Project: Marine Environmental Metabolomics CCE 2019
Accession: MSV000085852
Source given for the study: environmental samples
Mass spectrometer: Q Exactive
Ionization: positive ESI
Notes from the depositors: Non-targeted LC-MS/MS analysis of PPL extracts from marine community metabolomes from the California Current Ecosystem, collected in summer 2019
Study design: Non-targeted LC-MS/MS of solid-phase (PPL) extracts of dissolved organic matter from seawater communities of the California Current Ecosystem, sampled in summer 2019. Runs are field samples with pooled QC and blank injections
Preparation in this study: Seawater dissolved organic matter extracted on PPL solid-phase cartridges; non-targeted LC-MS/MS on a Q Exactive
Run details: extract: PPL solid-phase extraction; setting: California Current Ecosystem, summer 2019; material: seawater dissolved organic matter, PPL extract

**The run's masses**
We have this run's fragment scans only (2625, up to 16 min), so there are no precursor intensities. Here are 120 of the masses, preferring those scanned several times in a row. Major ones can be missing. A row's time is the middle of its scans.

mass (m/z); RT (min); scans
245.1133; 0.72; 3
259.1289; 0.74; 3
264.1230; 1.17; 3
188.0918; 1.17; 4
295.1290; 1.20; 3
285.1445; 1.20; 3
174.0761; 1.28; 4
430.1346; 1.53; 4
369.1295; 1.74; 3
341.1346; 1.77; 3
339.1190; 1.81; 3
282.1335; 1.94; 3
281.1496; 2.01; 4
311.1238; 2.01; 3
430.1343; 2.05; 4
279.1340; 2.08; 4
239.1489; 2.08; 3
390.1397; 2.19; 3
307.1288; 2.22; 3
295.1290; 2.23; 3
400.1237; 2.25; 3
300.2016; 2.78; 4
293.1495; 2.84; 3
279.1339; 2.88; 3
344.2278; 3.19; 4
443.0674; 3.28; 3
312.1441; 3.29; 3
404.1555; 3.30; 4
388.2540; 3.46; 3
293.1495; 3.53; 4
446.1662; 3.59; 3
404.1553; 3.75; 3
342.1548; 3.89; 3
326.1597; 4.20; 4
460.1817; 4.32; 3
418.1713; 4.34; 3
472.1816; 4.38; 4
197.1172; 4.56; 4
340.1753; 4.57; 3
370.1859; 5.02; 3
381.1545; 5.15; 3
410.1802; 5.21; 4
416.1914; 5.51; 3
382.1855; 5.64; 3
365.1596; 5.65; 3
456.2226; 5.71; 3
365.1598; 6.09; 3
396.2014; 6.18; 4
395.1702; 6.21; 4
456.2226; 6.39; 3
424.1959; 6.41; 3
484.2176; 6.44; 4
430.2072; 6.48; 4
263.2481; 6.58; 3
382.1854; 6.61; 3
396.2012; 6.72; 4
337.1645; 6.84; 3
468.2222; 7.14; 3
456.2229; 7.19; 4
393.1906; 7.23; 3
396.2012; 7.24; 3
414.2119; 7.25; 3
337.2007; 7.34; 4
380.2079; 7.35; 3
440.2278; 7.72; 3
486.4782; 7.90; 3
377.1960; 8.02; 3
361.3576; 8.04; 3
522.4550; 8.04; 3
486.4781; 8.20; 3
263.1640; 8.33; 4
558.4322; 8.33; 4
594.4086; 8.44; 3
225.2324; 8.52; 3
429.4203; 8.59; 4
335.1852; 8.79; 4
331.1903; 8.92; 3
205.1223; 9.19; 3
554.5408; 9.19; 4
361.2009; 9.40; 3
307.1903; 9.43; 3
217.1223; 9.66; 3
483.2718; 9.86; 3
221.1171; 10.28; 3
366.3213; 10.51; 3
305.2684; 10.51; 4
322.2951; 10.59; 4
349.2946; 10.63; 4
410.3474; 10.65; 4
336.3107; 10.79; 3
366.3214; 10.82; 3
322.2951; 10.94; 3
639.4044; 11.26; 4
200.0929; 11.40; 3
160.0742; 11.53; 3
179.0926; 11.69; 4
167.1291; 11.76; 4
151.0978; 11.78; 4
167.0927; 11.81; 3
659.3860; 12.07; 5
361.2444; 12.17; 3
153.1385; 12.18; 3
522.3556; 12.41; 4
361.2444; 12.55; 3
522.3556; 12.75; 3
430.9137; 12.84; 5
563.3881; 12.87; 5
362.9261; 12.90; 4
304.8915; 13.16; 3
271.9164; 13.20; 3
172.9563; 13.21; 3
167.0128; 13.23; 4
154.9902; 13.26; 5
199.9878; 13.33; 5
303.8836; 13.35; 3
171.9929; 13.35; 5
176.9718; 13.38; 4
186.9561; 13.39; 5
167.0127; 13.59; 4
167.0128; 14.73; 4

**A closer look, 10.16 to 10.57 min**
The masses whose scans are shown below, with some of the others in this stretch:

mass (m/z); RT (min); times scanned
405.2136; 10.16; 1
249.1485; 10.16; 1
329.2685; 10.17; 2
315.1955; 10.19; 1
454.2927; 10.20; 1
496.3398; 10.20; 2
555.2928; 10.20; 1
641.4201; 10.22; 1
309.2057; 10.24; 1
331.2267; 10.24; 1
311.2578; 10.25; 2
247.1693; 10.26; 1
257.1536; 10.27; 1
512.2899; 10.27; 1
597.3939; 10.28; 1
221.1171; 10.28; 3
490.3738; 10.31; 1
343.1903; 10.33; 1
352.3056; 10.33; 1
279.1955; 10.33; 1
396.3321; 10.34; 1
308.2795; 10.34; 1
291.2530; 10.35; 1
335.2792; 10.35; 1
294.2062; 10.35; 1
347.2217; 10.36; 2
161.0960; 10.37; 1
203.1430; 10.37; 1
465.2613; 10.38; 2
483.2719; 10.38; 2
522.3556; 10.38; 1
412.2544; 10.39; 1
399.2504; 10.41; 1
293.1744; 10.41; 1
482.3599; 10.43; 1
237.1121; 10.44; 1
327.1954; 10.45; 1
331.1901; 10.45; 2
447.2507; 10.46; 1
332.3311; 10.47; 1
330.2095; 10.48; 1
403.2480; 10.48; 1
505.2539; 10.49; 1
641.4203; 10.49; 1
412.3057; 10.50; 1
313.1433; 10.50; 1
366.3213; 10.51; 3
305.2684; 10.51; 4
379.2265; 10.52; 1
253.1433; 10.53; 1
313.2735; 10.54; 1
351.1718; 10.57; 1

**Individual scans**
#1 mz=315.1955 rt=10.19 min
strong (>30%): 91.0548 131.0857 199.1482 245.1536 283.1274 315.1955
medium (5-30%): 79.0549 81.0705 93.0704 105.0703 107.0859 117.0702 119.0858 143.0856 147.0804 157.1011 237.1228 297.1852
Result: The ion is C20H27O3+. (p = 1.00)

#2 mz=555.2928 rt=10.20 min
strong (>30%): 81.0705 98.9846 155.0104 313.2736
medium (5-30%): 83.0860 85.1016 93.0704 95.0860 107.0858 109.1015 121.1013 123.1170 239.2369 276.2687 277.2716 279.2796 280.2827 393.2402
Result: Probably LPI 16:0, C25H49O12P, as [M+H-H2O]+. (p = 0.79)

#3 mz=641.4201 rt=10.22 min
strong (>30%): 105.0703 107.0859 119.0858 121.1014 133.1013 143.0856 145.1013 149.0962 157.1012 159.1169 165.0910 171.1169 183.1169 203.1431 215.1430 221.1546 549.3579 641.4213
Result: The ion is C42H57O5+. (p = 0.95). Class: Prenol lipids.
Structure candidates for C42H58O6 [M+H-H2O]+, most likely first:
  0.23 Fucoxanthin, CC(=O)OC1CC(C)(C)C(=C=CC(C)=CC=CC(C)=CC=CC=C(C)C=CC=C(C)C(=O)CC23OC2(C)CC(O)CC3(C)C)C(C)(O)C1
  0.77 none of these

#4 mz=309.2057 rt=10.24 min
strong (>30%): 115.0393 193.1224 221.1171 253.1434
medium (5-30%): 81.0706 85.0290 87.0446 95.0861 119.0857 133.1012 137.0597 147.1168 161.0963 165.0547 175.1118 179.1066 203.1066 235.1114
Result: Ion C18H29O4+, likely [M+H]+ of C18H28O4; structure open. (p = 0.87)

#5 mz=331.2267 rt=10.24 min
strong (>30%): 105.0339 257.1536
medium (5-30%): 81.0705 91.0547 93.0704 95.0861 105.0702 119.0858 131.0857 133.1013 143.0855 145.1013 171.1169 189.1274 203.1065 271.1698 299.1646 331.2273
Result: The ion is C21H31O3+. (p = 1.00)

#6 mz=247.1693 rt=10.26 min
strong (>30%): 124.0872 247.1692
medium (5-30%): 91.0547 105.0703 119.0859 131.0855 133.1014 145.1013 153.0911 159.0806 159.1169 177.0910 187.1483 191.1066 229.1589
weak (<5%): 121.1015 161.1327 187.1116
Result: The ion is C16H23O2+. (p = 1.00)

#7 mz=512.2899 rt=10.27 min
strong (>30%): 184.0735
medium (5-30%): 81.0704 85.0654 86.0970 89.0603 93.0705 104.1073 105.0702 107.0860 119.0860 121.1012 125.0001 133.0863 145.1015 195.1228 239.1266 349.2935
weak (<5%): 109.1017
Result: Low-mass fragments fit 104.1073 C5H14NO+, 89.0603 C4H9O2+, 86.0970 C5H12N+, 85.0654 C5H9O+, 81.0704 C6H9+.

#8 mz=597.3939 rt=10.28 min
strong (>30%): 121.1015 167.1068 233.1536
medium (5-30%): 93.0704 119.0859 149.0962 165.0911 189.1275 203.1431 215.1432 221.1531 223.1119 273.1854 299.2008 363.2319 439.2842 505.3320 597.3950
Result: Ion formula probably C40H53O4+. (p = 0.77) Class: Prenol lipids.

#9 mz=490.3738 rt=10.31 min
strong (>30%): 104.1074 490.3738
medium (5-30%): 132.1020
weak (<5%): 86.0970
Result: [M+H]+ of C26H51NO7; probably LDGCC 16:0, CCCCCCCCCCCCCCCC(=O)OCC(O)COC(OCC[N+](C)(C)C)C(=O)[O-] or a near isomer. (p = 0.84)

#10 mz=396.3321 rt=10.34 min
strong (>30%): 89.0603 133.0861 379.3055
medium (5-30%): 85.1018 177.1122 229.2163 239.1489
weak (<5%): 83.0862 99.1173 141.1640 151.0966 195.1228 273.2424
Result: [M+NH4]+ of C20H42O6; a weak lead is 2-[2-[2-[2-(2-decoxyethoxy)ethoxy]ethoxy]ethoxy]ethanol, CCCCCCCCCCOCCOCCOCCOCCOCCO or something close to it. (p = 0.51) Class: Organooxygen compounds.

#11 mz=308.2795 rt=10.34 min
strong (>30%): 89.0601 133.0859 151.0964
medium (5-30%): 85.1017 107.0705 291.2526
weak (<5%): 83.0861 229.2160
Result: [M+NH4]+ of C16H34O4; a weak lead is 2-[2-(2-decoxyethoxy)ethoxy]ethanol, CCCCCCCCCCOCCOCCOCCO or something close to it. (p = 0.56) Class: Organooxygen compounds.

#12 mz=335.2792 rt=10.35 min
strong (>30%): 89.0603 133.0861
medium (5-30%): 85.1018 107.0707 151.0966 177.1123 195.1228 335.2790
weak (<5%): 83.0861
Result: Level 3: related to the [M+H]+ ion of Tetraethyleneglycol monobutyl ether, CCCCOCCOCCOCCOCCO, with +C6H12 (+84.0939 Da). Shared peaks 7, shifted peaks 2. So [M+H]+ of C18H38O5. The formula is firmer than the structure.

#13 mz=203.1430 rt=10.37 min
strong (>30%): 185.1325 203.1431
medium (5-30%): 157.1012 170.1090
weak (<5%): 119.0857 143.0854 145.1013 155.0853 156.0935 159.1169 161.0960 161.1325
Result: Ion C14H19O+, likely [M+H]+ of C14H18O; structure open. (p = 0.72)

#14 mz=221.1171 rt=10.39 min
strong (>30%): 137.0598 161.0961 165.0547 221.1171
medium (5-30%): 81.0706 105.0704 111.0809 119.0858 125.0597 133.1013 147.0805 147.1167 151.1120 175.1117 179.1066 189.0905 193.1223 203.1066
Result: Ion C13H17O3+, likely [M+H]+ of C13H16O3; structure open. (p = 0.77).
Structure candidates for C13H16O3 [M+H]+, most likely first:
  0.29 CC(=O)C=CC12OC1(C)C=CC(=O)C2(C)C
  0.05 7-tert-butyl-1-oxaspiro[4.5]deca-6,9-diene-2,8-dione, CC(C)(C)C1=CC2(C=CC1=O)CCC(=O)O2
  0.66 none of these

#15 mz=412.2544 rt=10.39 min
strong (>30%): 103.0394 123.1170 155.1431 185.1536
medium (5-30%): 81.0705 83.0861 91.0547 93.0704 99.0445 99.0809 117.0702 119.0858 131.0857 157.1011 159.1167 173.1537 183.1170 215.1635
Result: Ion C18H38NO9+, likely [M+NH4]+ of C18H34O9; structure open. A better scan would help confirm this. (p = 0.89)

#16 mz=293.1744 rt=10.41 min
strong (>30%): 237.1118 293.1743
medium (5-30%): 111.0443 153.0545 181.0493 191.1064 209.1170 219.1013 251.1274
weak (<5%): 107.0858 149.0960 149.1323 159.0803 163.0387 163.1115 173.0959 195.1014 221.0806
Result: Ion C17H25O4+, likely [M+H]+ of C17H24O4; structure open.

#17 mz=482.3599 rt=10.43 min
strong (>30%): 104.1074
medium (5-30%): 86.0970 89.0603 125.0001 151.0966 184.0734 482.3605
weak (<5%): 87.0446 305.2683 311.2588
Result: Probably LPC O-16:0, C24H52NO6P, as [M+H]+. (p = 0.82)

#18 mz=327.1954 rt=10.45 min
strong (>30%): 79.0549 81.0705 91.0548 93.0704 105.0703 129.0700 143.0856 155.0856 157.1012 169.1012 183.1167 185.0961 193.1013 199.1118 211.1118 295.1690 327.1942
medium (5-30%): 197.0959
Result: The ion is C21H27O3+. (p = 1.00)

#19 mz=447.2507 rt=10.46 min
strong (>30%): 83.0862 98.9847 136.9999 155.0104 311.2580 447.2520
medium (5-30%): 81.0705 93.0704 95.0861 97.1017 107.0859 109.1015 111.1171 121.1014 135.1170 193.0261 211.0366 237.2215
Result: Ion formula probably C22H40O7P+. (p = 0.78) Class: Glycerophospholipids.

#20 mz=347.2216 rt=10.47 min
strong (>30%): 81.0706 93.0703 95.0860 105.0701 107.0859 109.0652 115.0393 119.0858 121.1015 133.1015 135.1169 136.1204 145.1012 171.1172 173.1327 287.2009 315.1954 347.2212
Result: Ion C21H31O4+, likely [M+H]+ of C21H30O4; structure open. (p = 0.82)

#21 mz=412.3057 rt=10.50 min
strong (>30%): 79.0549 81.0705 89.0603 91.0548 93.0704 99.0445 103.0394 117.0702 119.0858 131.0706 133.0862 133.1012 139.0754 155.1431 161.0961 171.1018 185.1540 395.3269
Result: The ion is C23H42NO5+. (p = 1.00)

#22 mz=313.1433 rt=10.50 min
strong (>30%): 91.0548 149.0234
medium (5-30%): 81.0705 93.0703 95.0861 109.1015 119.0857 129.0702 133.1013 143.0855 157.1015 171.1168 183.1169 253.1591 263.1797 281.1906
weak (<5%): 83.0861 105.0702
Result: Ion C19H21O4+, likely [M+H]+ of C19H20O4; structure open. (p = 0.84). Class: Benzene and substituted derivatives.
Structure candidates for C19H20O4 [M+H]+, most likely first:
  0.06 Neopentyl glycol dibenzoate, CC(C)(COC(=O)c1ccccc1)COC(=O)c1ccccc1
  0.06 Benzyl butyl phthalate, CCCCOC(=O)c1ccccc1C(=O)OCc1ccccc1
  0.88 none of these

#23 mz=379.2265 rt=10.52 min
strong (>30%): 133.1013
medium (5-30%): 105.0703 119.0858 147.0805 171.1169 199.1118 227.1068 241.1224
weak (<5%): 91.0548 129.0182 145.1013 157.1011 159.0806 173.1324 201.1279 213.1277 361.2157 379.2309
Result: The ion is C25H31O3+. (p = 0.99)

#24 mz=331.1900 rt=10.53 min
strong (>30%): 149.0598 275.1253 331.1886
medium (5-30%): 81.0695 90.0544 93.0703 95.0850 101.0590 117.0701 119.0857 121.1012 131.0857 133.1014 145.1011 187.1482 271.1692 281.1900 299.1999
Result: Precursor loses C2H4O2 to 271.1692. Low-mass fragments fit 133.1014 C10H13+, 131.0857 C10H11+, 121.1012 C9H13+, 117.0701 C9H9+, 93.0703 C7H9+.

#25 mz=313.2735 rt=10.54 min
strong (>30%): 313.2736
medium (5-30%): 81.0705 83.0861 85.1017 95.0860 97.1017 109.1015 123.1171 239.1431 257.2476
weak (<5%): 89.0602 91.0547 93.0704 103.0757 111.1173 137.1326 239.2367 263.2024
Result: The ion is C19H37O3+. (p = 1.00)

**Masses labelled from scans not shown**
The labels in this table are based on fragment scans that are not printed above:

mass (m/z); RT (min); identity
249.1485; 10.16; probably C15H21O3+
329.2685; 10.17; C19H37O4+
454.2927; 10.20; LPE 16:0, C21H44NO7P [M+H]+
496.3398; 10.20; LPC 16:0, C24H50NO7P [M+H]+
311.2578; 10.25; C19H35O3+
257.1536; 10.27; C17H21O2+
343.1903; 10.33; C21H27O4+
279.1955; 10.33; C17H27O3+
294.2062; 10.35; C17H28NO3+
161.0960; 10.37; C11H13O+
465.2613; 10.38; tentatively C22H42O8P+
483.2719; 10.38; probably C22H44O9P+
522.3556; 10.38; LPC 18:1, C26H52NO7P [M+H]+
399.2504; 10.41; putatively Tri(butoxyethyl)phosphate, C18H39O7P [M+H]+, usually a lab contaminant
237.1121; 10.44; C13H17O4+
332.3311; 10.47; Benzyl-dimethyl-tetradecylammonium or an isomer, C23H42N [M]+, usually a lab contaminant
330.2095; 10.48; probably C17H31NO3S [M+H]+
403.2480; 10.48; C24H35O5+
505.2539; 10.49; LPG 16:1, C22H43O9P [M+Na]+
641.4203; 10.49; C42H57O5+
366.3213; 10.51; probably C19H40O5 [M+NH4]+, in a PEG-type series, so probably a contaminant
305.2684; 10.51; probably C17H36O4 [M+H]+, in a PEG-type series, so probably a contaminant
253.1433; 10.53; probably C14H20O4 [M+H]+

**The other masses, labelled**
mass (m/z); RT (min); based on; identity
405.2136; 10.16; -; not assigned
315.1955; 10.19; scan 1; C20H27O3+
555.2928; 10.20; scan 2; likely LPI 16:0, C25H49O12P [M+H-H2O]+
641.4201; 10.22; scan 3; C42H57O5+
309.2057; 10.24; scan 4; probably C18H28O4 [M+H]+
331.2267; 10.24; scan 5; C21H31O3+
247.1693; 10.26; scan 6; C16H23O2+
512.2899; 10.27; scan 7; not assigned
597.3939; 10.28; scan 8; tentatively C40H53O4+
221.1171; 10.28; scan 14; probably C13H16O3 [M+H]+
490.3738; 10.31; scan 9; likely LDGCC 16:0 or an isomer, C26H51NO7 [M+H]+
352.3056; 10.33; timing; probably [M+NH4]+ of the molecule that gives 335.2792 (C18H38O5)
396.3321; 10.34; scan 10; tentatively 2-[2-[2-[2-(2-decoxyethoxy)ethoxy]ethoxy]ethoxy]ethanol or an isomer, C20H42O6 [M+NH4]+, usually a lab contaminant
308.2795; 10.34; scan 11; tentatively 2-[2-(2-decoxyethoxy)ethoxy]ethanol or an isomer, C16H34O4 [M+NH4]+, usually a lab contaminant
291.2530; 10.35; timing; probably [M+H]+ of the molecule that gives 308.2795 (tentatively 2-[2-(2-decoxyethoxy)ethoxy]ethanol or an isomer), usually a lab contaminant
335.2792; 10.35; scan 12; probably C18H38O5 [M+H]+
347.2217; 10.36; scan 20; probably C21H30O4 [M+H]+
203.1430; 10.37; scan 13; probably C14H18O [M+H]+
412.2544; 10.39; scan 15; probably C18H34O9 [M+NH4]+
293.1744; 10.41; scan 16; probably C17H24O4 [M+H]+
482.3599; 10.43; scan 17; likely LPC O-16:0, C24H52NO6P [M+H]+
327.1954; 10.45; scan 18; C21H27O3+
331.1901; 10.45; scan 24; not assigned
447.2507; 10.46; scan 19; tentatively C22H40O7P+
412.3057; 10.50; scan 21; C23H42NO5+
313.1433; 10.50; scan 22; probably C19H20O4 [M+H]+
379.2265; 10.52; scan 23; C25H31O3+
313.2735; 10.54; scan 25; C19H37O3+
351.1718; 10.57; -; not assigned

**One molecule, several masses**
- At 10.34 min, 2 masses probably come from one molecule, tentatively 2-[2-(2-decoxyethoxy)ethoxy]ethanol or an isomer (C16H34O4), usually a lab contaminant: 308.2795 [M+NH4]+ and 291.2530 [M+H]+.
- At 10.35 min, 2 masses probably come from one molecule, C18H38O5: 335.2792 [M+H]+ and 352.3056 [M+NH4]+.